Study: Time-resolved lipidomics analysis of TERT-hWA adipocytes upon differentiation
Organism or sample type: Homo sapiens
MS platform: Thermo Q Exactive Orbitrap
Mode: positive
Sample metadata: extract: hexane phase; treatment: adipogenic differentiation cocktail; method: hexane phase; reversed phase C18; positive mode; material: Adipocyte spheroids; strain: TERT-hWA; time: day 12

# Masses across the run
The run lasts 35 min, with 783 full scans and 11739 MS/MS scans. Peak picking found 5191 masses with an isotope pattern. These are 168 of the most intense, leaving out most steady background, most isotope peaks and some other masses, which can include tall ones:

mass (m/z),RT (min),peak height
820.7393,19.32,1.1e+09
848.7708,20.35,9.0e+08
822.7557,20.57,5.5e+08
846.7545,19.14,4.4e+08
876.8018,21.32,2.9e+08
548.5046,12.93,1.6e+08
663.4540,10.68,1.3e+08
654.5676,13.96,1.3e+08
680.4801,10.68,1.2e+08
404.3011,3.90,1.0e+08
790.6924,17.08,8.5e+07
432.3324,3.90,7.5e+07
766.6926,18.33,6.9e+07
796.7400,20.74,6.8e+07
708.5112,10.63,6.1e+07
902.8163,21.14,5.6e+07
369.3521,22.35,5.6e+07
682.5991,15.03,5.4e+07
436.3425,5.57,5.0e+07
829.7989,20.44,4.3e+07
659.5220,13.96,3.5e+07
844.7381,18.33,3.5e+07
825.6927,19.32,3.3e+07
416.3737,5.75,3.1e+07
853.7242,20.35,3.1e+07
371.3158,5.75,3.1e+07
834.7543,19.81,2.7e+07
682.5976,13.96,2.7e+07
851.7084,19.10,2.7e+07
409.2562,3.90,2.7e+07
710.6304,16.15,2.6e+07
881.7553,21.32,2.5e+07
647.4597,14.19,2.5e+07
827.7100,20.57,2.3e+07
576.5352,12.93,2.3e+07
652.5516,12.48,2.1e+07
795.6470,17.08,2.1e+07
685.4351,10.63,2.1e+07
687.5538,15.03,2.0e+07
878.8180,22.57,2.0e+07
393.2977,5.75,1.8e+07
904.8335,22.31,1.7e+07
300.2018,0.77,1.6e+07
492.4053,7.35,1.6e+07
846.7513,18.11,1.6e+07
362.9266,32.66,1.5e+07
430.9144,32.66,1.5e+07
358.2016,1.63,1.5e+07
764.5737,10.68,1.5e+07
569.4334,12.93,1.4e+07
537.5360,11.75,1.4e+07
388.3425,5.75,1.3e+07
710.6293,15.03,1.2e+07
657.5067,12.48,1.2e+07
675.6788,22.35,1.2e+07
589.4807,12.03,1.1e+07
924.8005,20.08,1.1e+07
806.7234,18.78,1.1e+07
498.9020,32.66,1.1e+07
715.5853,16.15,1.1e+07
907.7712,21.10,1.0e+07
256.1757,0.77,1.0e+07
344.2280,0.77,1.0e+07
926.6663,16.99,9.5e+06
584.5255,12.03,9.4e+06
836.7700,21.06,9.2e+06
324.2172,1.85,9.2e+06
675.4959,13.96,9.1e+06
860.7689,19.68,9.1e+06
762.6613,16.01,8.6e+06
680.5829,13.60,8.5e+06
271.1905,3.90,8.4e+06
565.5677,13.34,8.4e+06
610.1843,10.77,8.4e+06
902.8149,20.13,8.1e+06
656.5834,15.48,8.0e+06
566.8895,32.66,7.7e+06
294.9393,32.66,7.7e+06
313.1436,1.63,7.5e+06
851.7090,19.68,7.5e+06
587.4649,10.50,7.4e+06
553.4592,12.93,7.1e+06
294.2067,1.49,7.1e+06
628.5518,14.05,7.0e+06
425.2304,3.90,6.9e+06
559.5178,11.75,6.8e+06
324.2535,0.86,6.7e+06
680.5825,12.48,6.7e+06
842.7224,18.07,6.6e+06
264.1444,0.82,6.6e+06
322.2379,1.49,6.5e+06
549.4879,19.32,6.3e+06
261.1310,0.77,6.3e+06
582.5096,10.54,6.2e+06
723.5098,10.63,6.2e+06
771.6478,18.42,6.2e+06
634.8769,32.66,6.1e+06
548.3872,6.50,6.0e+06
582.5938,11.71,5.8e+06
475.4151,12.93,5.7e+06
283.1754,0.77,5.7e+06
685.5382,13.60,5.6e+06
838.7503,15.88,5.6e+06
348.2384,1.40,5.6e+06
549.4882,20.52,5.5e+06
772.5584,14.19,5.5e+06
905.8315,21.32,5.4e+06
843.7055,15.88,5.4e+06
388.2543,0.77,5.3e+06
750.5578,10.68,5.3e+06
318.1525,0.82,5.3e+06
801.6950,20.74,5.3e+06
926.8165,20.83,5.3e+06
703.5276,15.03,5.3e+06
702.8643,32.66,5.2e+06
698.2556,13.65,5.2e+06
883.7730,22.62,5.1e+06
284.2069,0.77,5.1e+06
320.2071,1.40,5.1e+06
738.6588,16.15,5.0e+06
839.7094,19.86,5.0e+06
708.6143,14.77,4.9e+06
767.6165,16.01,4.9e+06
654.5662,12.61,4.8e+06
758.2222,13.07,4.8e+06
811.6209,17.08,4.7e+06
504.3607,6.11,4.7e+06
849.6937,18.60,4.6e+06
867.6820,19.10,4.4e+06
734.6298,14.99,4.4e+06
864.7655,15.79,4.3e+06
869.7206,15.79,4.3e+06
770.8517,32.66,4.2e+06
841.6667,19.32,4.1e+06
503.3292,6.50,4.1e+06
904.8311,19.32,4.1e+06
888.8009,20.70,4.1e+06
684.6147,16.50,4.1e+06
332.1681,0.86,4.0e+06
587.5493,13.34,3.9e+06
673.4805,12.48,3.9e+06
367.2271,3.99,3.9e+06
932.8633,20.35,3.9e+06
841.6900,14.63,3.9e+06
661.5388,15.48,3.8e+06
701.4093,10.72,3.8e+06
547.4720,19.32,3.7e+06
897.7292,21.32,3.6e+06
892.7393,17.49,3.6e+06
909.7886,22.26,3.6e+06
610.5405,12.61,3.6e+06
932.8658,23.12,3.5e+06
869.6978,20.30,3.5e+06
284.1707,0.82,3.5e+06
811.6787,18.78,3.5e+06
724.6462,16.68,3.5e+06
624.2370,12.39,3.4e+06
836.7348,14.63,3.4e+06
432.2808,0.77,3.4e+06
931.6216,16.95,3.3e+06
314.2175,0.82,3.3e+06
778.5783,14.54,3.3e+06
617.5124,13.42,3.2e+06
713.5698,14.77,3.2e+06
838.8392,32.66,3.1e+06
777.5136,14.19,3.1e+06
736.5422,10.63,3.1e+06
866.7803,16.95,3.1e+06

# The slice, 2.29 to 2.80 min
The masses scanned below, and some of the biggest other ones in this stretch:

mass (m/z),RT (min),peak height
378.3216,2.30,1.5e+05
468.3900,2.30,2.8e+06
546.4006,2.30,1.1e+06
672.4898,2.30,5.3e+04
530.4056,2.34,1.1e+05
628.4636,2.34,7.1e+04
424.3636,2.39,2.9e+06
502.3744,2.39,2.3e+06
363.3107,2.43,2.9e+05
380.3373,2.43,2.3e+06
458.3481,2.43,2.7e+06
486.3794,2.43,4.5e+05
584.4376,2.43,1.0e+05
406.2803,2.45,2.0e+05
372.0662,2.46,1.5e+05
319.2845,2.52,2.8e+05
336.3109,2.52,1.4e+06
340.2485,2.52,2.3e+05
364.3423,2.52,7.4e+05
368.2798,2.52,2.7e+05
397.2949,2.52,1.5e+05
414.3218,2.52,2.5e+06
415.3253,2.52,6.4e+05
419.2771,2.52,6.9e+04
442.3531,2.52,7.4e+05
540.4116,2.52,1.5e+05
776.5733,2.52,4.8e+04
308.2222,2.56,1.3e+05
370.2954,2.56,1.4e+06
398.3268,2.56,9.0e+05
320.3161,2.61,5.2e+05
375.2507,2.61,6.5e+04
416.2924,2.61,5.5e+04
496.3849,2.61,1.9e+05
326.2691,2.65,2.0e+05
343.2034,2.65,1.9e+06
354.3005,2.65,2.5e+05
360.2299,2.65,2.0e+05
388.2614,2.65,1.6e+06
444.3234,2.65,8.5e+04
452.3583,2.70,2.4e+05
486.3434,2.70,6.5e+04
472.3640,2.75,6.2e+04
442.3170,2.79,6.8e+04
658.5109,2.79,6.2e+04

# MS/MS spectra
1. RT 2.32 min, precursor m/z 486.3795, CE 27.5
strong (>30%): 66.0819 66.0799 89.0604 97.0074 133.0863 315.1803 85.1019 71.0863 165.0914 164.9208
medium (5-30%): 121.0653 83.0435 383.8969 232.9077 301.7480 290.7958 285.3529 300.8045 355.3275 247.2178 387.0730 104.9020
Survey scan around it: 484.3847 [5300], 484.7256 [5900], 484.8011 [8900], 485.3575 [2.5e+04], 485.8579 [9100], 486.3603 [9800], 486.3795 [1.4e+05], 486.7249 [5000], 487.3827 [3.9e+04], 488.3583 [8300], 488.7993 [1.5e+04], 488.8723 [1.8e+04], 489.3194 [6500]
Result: Tentative composition C27H52NO6+. This scan alone may not settle the call. Some main peaks are unassigned, so the spectrum may be mixed.

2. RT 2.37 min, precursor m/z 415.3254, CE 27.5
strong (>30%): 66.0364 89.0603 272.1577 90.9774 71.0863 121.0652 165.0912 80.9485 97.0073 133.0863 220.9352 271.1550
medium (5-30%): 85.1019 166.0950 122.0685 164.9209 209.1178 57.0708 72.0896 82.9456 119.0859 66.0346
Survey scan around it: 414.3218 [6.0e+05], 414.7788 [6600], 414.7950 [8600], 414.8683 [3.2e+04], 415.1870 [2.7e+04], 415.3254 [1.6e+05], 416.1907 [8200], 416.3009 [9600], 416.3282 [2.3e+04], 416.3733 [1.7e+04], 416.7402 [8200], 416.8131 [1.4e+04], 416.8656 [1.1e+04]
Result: Tentative composition C23H44NO5+. The selected precursor is its M+1 isotope peak.

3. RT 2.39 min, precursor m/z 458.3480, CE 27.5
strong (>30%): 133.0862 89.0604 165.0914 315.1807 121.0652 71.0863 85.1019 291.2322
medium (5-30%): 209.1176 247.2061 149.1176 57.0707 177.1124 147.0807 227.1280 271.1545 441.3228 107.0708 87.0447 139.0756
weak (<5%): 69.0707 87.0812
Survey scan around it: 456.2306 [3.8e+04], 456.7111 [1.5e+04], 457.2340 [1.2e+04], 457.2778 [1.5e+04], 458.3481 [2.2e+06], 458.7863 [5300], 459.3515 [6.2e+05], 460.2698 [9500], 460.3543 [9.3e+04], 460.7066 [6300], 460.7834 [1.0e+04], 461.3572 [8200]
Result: Likely formula C25H44O6 ([M+NH4]+, ion C25H48NO6+). Confidence 0.98. Class: Benzene and substituted derivatives.
Chance of each structure for C25H44O6 [M+NH4]+: CCCCCCC(C)(C)c1ccc(OCCOCCOCCOCCOCCO)cc1: 28% | CCCCCCCCCc1ccc(OCCOCCOCCOCCOCCO)cc1: 14% | other: 58%
Peaks: 57.0707: C4H9+ | 69.0707: C5H9+ | 71.0863: C5H11+ | 85.1019: C6H13+ | 87.0447: C4H7O2+ | 87.0812: C5H11O+ | 107.0708: C4H11O3+ | 121.0652: C8H9O+ | 139.0756: C8H11O2+ | 147.0807: C10H11O+ | 149.1176: C7H17O3+ | 165.0914: C10H13O2+ | 209.1176: C12H17O3+ | 227.1280: C12H19O4+ | 247.2061: C17H27O+ | 271.1545: C14H23O5+ | 315.1807: C16H27O6+ | 441.3228: C25H45O6+

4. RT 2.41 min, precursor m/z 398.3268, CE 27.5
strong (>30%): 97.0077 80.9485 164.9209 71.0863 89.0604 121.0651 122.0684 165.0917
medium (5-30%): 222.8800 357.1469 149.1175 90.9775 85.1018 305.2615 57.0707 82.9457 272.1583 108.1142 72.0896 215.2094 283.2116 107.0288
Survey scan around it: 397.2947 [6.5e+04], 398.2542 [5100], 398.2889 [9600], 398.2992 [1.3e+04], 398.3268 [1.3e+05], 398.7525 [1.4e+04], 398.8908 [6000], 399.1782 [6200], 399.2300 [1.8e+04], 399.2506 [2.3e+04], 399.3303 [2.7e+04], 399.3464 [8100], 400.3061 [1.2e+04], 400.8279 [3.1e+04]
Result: Likely formula C23H40O4 ([M+NH4]+, ion C23H44NO4+). Some main peaks are unassigned, so the spectrum may be mixed.

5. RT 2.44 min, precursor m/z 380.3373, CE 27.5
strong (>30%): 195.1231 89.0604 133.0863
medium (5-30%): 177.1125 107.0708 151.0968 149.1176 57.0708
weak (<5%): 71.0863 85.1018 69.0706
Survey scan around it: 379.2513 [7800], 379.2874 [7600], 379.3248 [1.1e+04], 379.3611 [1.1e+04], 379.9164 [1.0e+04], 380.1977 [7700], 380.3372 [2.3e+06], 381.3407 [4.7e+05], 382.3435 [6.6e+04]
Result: Tentatively 3,6,9,12-Tetraoxatetracosan-1-ol, CCCCCCCCCCCCOCCOCCOCCOCCO or a related isomer (C20H42O5, [M+NH4]+). Confidence 0.69. Class: Organooxygen compounds.
Peaks: 57.0708: C4H9+ | 71.0863: C5H11+ | 107.0708: C4H11O3+ | 149.1176: C7H17O3+ | 151.0968: C6H15O4+ | 195.1231: C8H19O5+

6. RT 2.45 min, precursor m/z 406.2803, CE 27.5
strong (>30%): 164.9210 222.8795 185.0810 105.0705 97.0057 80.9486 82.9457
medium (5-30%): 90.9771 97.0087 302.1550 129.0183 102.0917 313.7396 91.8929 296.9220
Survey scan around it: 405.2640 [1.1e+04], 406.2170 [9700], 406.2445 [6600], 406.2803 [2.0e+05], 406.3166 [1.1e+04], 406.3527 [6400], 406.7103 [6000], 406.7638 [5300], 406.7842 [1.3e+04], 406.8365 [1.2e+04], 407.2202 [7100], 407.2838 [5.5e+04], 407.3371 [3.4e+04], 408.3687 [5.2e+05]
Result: Tentative composition C20H40NO7+. Some main peaks are unassigned, so the spectrum may be mixed.

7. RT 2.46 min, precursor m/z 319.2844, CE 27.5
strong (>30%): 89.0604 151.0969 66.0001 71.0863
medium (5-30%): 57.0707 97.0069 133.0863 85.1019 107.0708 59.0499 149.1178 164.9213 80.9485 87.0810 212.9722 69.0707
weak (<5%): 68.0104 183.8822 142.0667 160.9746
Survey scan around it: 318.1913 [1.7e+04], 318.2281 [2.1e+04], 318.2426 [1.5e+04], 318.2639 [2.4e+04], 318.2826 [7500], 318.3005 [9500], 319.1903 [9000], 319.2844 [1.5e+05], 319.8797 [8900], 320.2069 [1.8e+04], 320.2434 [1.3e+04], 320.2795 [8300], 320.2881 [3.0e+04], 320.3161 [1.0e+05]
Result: Likely formula C18H38O4 ([M+H]+, ion C18H39O4+). Confidence 0.94. Class: Organooxygen compounds.
Peaks: 57.0707: C4H9+ | 59.0499: C3H7O+ | 69.0707: C5H9+ | 71.0863: C5H11+ | 85.1019: C6H13+ | 87.0810: C5H11O+ | 107.0708: C4H11O3+ | 149.1178: C7H17O3+ | 151.0969: C6H15O4+

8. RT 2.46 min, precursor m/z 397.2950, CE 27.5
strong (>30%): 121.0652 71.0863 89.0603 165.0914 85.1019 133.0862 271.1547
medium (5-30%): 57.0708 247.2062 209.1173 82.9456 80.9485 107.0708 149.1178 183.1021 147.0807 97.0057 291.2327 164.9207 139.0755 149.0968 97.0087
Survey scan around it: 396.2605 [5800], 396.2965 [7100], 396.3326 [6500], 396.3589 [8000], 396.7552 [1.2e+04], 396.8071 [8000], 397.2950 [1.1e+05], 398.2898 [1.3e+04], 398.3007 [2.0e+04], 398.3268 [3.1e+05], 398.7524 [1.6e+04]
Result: Likely formula C23H40O5 ([M+H]+, ion C23H41O5+). Confidence 0.99.
Chance of each structure for C23H40O5 [M+H]+: CCCCCCC(C)(C)c1ccc(OCCOCCOCCOCCO)cc1: 17% | nonoxynol 4, CCCCCCCCCc1ccc(OCCOCCOCCOCCO)cc1: 15% | other: 68%
Peaks: 57.0708: C4H9+ | 71.0863: C5H11+ | 85.1019: C6H13+ | 107.0708: C4H11O3+ | 121.0652: C8H9O+ | 139.0755: C8H11O2+ | 147.0807: C10H11O+ | 149.0968: C10H13O+ | 149.1178: C7H17O3+ | 165.0914: C10H13O2+ | 183.1021: C10H15O3+ | 209.1173: C12H17O3+ | 247.2062: C17H27O+ | 271.1547: C14H23O5+ | 291.2327: C19H31O2+

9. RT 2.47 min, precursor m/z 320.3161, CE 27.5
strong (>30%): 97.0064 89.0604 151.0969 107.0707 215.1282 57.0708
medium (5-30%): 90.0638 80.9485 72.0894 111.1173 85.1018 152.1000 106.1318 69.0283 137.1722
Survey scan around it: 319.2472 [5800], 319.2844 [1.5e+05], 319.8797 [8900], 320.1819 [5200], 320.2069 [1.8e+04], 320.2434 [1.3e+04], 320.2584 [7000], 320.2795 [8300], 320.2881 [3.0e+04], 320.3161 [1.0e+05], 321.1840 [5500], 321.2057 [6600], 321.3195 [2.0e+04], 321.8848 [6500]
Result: Tentative composition C18H42NO3+. This scan alone may not settle the call. Some main peaks are unassigned, so the spectrum may be mixed.

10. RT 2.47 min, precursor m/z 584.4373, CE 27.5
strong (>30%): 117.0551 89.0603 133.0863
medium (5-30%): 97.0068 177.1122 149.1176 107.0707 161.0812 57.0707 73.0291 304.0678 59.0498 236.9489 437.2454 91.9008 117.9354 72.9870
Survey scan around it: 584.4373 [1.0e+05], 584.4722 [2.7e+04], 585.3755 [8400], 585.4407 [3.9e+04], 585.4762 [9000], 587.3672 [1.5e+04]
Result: Tentatively CCCCCCCCCCCCOCCOCCOCCOCCOCCOCCOCCOCC(=O)OC or a related isomer (C29H58O10, [M+NH4]+). Confidence 0.65. Class: Carboxylic acids and derivatives.
Peaks: 57.0707: C4H9+ | 59.0498: C3H7O+ | 73.0291: C3H5O2+ | 89.0603: C4H9O2+ | 107.0707: C4H11O3+ | 117.0551: C5H9O3+ | 133.0863: C6H13O3+ | 149.1176: C7H17O3+ | 161.0812: C7H13O4+ | 177.1122: C8H17O4+

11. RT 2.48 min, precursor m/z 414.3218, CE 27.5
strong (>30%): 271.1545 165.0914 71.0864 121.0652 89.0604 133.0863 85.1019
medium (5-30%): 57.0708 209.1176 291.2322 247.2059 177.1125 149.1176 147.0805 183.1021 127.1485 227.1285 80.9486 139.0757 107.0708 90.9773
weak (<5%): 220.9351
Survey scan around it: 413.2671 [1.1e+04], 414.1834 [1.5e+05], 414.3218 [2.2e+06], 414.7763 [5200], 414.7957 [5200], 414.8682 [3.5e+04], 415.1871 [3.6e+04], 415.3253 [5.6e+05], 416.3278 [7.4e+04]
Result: Appears at about the same time as scan 8, and together they fit one molecule, C23H40O5, as [M+H]+ there and [M+NH4]+ here. Tentatively nonoxynol 4, CCCCCCCCCc1ccc(OCCOCCOCCOCCO)cc1 or a related isomer (C23H40O5, [M+NH4]+). Confidence 0.51.
Peaks: 57.0708: C4H9+ | 71.0864: C5H11+ | 85.1019: C6H13+ | 107.0708: C4H11O3+ | 121.0652: C8H9O+ | 127.1485: C9H19+ | 139.0757: C8H11O2+ | 147.0805: C10H11O+ | 149.1176: C7H17O3+ | 165.0914: C10H13O2+ | 183.1021: C10H15O3+ | 209.1176: C12H17O3+ | 227.1285: C12H19O4+ | 271.1545: C14H23O5+

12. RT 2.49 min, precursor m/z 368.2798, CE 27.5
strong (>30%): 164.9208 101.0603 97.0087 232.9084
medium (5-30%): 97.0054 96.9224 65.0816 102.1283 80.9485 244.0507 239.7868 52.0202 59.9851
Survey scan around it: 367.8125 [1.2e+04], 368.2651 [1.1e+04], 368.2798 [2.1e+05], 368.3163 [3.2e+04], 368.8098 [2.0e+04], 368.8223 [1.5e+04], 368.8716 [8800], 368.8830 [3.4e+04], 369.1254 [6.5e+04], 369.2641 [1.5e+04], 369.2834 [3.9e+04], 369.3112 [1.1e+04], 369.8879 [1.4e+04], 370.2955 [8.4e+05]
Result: Tentative composition C21H38NO4+. This scan alone may not settle the call. Some main peaks are unassigned, so the spectrum may be mixed.

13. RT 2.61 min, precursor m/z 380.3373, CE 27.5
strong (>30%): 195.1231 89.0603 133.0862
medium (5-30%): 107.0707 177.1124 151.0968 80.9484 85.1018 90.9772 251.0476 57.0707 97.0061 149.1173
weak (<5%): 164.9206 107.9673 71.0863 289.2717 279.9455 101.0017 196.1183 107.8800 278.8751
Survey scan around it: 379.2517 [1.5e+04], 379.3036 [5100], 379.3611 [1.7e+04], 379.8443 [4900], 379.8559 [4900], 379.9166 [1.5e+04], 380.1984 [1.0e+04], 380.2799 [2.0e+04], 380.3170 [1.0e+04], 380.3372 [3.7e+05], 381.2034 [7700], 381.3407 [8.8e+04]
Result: Tentatively 3,6,9,12-Tetraoxatetracosan-1-ol, CCCCCCCCCCCCOCCOCCOCCOCCO or a related isomer (C20H42O5, [M+NH4]+). Confidence 0.67. Class: Organooxygen compounds.
Peaks: 57.0707: C4H9+ | 85.1018: C6H13+ | 107.0707: C4H11O3+ | 149.1173: C7H17O3+ | 151.0968: C6H15O4+ | 195.1231: C8H19O5+

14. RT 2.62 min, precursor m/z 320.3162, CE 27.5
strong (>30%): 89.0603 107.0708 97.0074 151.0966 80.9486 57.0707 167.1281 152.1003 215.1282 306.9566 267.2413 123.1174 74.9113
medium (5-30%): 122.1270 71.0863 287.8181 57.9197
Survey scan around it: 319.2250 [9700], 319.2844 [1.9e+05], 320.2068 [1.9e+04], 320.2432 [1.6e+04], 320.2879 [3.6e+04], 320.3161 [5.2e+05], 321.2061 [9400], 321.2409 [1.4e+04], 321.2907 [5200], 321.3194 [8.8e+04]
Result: Tentative composition C18H42NO3+. Some main peaks are unassigned, so the spectrum may be mixed.

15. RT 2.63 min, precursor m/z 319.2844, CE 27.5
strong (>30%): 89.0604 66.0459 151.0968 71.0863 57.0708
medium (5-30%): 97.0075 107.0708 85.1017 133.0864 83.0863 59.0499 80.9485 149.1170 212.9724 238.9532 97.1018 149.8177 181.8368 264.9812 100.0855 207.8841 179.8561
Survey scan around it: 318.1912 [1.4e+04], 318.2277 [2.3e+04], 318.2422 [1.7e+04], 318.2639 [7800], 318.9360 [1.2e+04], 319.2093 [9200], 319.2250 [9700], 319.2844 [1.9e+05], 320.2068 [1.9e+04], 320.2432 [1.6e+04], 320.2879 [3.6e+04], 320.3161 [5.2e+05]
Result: Likely formula C18H38O4 ([M+H]+, ion C18H39O4+). Confidence 0.91.
Peaks: 57.0708: C4H9+ | 59.0499: C3H7O+ | 71.0863: C5H11+ | 83.0863: C6H11+ | 85.1017: C6H13+ | 97.1018: C7H13+ | 107.0708: C4H11O3+ | 149.1170: C7H17O3+ | 151.0968: C6H15O4+

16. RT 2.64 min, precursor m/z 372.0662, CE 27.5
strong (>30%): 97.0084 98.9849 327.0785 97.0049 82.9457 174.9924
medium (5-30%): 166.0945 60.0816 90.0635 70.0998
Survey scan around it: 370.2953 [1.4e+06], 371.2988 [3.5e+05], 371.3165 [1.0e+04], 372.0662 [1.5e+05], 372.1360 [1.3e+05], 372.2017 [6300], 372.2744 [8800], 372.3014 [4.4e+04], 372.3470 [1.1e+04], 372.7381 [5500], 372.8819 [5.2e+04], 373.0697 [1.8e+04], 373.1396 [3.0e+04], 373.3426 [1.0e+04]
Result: Fragments with one fitting formula: 60.0816 C3H10N+. Ranked ion formulas (unconfirmed): C15H19NO6PS+, score 0.12. The spectrum may be mixed.

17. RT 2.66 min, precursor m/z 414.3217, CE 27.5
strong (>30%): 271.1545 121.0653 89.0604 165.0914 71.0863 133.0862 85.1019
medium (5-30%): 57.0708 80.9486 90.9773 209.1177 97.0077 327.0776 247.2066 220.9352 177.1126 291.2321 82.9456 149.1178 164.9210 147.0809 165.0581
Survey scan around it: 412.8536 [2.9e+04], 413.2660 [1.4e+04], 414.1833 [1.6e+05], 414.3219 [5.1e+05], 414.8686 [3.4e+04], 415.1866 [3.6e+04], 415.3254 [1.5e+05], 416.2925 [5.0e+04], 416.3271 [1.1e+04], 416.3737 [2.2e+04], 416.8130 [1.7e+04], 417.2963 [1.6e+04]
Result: Appears at about the same time as scan 8, and the two masses fit one molecule, C23H40O5, as [M+H]+ there and [M+NH4]+ here. Tentatively nonoxynol 4, CCCCCCCCCc1ccc(OCCOCCOCCOCCO)cc1 or a related isomer (C23H40O5, [M+NH4]+). Confidence 0.51.
Peaks: 57.0708: C4H9+ | 71.0863: C5H11+ | 85.1019: C6H13+ | 121.0653: C8H9O+ | 147.0809: C10H11O+ | 149.1178: C7H17O3+ | 165.0914: C10H13O2+ | 209.1177: C12H17O3+ | 271.1545: C14H23O5+

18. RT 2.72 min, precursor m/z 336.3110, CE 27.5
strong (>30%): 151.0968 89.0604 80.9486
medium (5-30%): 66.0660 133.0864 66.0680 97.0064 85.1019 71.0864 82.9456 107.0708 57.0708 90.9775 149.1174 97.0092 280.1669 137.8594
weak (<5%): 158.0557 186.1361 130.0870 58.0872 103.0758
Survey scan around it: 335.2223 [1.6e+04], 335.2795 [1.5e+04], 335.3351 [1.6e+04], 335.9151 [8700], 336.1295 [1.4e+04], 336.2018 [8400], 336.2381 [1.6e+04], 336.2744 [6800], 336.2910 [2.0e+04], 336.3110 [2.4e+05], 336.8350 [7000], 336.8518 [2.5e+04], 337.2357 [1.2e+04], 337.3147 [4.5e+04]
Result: This mass peaks at the same time as that of scan 7, and the two masses fit one molecule, C18H38O4, as [M+H]+ there and [M+NH4]+ here. [M+NH4]+ of C18H38O4; probably Triethylene Glycol Monododecyl Ether, CCCCCCCCCCCCOCCOCCOCCO or a near isomer. Confidence 0.74. Class: Organooxygen compounds.
Peaks: 57.0708: C4H9+ | 71.0864: C5H11+ | 85.1019: C6H13+ | 103.0758: C5H11O2+ | 107.0708: C4H11O3+ | 149.1174: C7H17O3+ | 151.0968: C6H15O4+

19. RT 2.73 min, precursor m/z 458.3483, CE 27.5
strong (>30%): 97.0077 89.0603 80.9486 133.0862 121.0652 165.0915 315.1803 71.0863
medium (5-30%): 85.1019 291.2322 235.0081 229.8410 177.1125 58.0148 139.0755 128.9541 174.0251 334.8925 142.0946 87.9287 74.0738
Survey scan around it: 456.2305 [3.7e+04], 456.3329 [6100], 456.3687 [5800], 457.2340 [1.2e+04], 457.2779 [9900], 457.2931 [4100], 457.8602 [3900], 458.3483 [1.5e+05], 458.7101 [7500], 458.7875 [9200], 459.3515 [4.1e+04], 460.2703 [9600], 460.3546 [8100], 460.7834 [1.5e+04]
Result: Tentative composition C25H48NO6+. Confidence 0.83.
Peaks: 71.0863: C5H11+ | 85.1019: C6H13+ | 121.0652: C8H9O+ | 139.0755: C8H11O2+ | 165.0915: C10H13O2+ | 315.1803: C16H27O6+

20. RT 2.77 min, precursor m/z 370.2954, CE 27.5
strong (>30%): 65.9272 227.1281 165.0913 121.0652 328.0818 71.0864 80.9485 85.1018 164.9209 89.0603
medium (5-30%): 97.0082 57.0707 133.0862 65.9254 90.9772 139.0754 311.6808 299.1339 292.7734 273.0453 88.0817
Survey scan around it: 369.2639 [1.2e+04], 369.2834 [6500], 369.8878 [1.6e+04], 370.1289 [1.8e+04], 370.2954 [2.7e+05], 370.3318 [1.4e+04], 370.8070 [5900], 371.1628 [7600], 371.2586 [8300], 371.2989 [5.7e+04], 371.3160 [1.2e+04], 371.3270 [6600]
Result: Likely formula C21H36O4 ([M+NH4]+, ion C21H40NO4+). Confidence 0.95.
Chance of each structure for C21H36O4 [M+NH4]+: CCCCCCC(C)(C)c1ccc(OCCOCCOCCO)cc1: 18% | other: 82%
Peaks: 57.0707: C4H9+ | 71.0864: C5H11+ | 85.1018: C6H13+ | 121.0652: C8H9O+ | 139.0754: C8H11O2+ | 165.0913: C10H13O2+ | 227.1281: C12H19O4+

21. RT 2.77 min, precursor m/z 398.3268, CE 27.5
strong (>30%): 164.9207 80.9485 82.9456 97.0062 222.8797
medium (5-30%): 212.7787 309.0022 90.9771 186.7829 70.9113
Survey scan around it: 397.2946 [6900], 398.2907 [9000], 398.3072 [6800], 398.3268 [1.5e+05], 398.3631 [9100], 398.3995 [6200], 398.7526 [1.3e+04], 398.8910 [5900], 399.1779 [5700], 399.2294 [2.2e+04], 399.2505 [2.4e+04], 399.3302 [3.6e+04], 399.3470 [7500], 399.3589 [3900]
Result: Composition C23H44NO4+; not identified further. This scan alone may not settle the call. Some main peaks are unassigned, so the spectrum may be mixed.

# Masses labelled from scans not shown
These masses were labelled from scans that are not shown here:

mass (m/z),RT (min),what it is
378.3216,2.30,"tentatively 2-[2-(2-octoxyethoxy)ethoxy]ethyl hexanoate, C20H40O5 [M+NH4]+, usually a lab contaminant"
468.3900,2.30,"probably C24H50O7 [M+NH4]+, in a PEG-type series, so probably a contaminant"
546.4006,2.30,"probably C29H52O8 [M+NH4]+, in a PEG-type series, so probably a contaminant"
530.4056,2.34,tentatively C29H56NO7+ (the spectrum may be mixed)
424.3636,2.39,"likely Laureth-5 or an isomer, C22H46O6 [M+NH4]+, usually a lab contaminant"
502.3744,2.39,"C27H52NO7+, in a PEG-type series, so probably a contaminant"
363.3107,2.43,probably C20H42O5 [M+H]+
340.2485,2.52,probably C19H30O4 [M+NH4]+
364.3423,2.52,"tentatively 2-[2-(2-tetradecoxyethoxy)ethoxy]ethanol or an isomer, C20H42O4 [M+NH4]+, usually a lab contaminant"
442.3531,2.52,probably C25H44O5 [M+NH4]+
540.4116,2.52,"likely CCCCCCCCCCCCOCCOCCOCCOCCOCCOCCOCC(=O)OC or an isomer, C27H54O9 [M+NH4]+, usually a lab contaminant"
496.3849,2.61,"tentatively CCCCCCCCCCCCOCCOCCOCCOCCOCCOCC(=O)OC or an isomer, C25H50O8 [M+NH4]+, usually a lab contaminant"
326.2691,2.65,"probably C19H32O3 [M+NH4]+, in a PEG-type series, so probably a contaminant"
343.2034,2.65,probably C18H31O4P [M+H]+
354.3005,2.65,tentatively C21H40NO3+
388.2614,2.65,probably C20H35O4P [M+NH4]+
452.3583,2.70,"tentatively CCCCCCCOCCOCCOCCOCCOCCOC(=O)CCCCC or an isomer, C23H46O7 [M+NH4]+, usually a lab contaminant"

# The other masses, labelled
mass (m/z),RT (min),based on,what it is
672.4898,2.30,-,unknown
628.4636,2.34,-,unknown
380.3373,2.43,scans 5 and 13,"tentatively 3,6,9,12-Tetraoxatetracosan-1-ol or an isomer, C20H42O5 [M+NH4]+, usually a lab contaminant"
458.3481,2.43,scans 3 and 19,"probably C25H44O6 [M+NH4]+, in a PEG-type series, so probably a contaminant"
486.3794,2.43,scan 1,tentatively C27H52NO6+ (the spectrum may be mixed)
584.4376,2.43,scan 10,"tentatively CCCCCCCCCCCCOCCOCCOCCOCCOCCOCCOCCOCC(=O)OC or an isomer, C29H58O10 [M+NH4]+, usually a lab contaminant"
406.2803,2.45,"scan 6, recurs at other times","tentatively C20H40NO7+ (the spectrum may be mixed) (perhaps background, or a peak's tail)"
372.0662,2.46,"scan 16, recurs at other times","unknown (perhaps background, or a peak's tail)"
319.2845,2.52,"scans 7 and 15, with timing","probably [M+H]+ of the molecule that gives 336.3109 (likely Triethylene Glycol Monododecyl Ether or an isomer), usually a lab contaminant"
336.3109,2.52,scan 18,"likely Triethylene Glycol Monododecyl Ether or an isomer, C18H38O4 [M+NH4]+, usually a lab contaminant"
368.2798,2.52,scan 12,tentatively C21H38NO4+ (the spectrum may be mixed)
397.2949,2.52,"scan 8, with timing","probably [M+H]+ of the molecule that gives 414.3218 (tentatively nonoxynol 4 or an isomer), usually a lab contaminant"
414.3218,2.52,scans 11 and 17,"tentatively nonoxynol 4 or an isomer, C23H40O5 [M+NH4]+, usually a lab contaminant"
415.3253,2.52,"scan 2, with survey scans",probably an isotope peak of 414.3218
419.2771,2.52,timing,"probably [M+Na]+ of the molecule that gives 414.3218 (tentatively nonoxynol 4 or an isomer), usually a lab contaminant"
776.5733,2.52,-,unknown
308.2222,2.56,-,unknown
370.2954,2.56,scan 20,"probably C21H36O4 [M+NH4]+, in a PEG-type series, so probably a contaminant"
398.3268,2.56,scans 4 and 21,probably C23H40O4 [M+NH4]+ (the spectrum may be mixed)
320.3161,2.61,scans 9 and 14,tentatively C18H42NO3+ (the spectrum may be mixed)
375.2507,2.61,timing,"probably [M+Na]+ of the molecule that gives 370.2954 (C21H36O4), in a PEG-type series, so probably a contaminant"
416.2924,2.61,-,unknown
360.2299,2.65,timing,probably [M+NH4]+ of the molecule that gives 343.2034 (C18H31O4P)
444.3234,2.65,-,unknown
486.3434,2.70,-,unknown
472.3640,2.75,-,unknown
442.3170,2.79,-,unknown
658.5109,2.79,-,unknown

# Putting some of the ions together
- At 2.52 min, 2 masses probably come from one molecule, likely Triethylene Glycol Monododecyl Ether or an isomer (C18H38O4), usually a lab contaminant: 336.3109 [M+NH4]+ and 319.2845 [M+H]+.
- At 2.52 min, 3 masses probably come from one molecule, tentatively nonoxynol 4 or an isomer (C23H40O5), usually a lab contaminant: 414.3218 [M+NH4]+, 397.2949 [M+H]+ and 419.2771 [M+Na]+.
- At 2.56 min, 2 masses probably come from one molecule, C21H36O4, in a PEG-type series, so probably a contaminant: 370.2954 [M+NH4]+ and 375.2507 [M+Na]+.
- At 2.65 min, 2 masses probably come from one molecule, C18H31O4P: 343.2034 [M+H]+ and 360.2299 [M+NH4]+.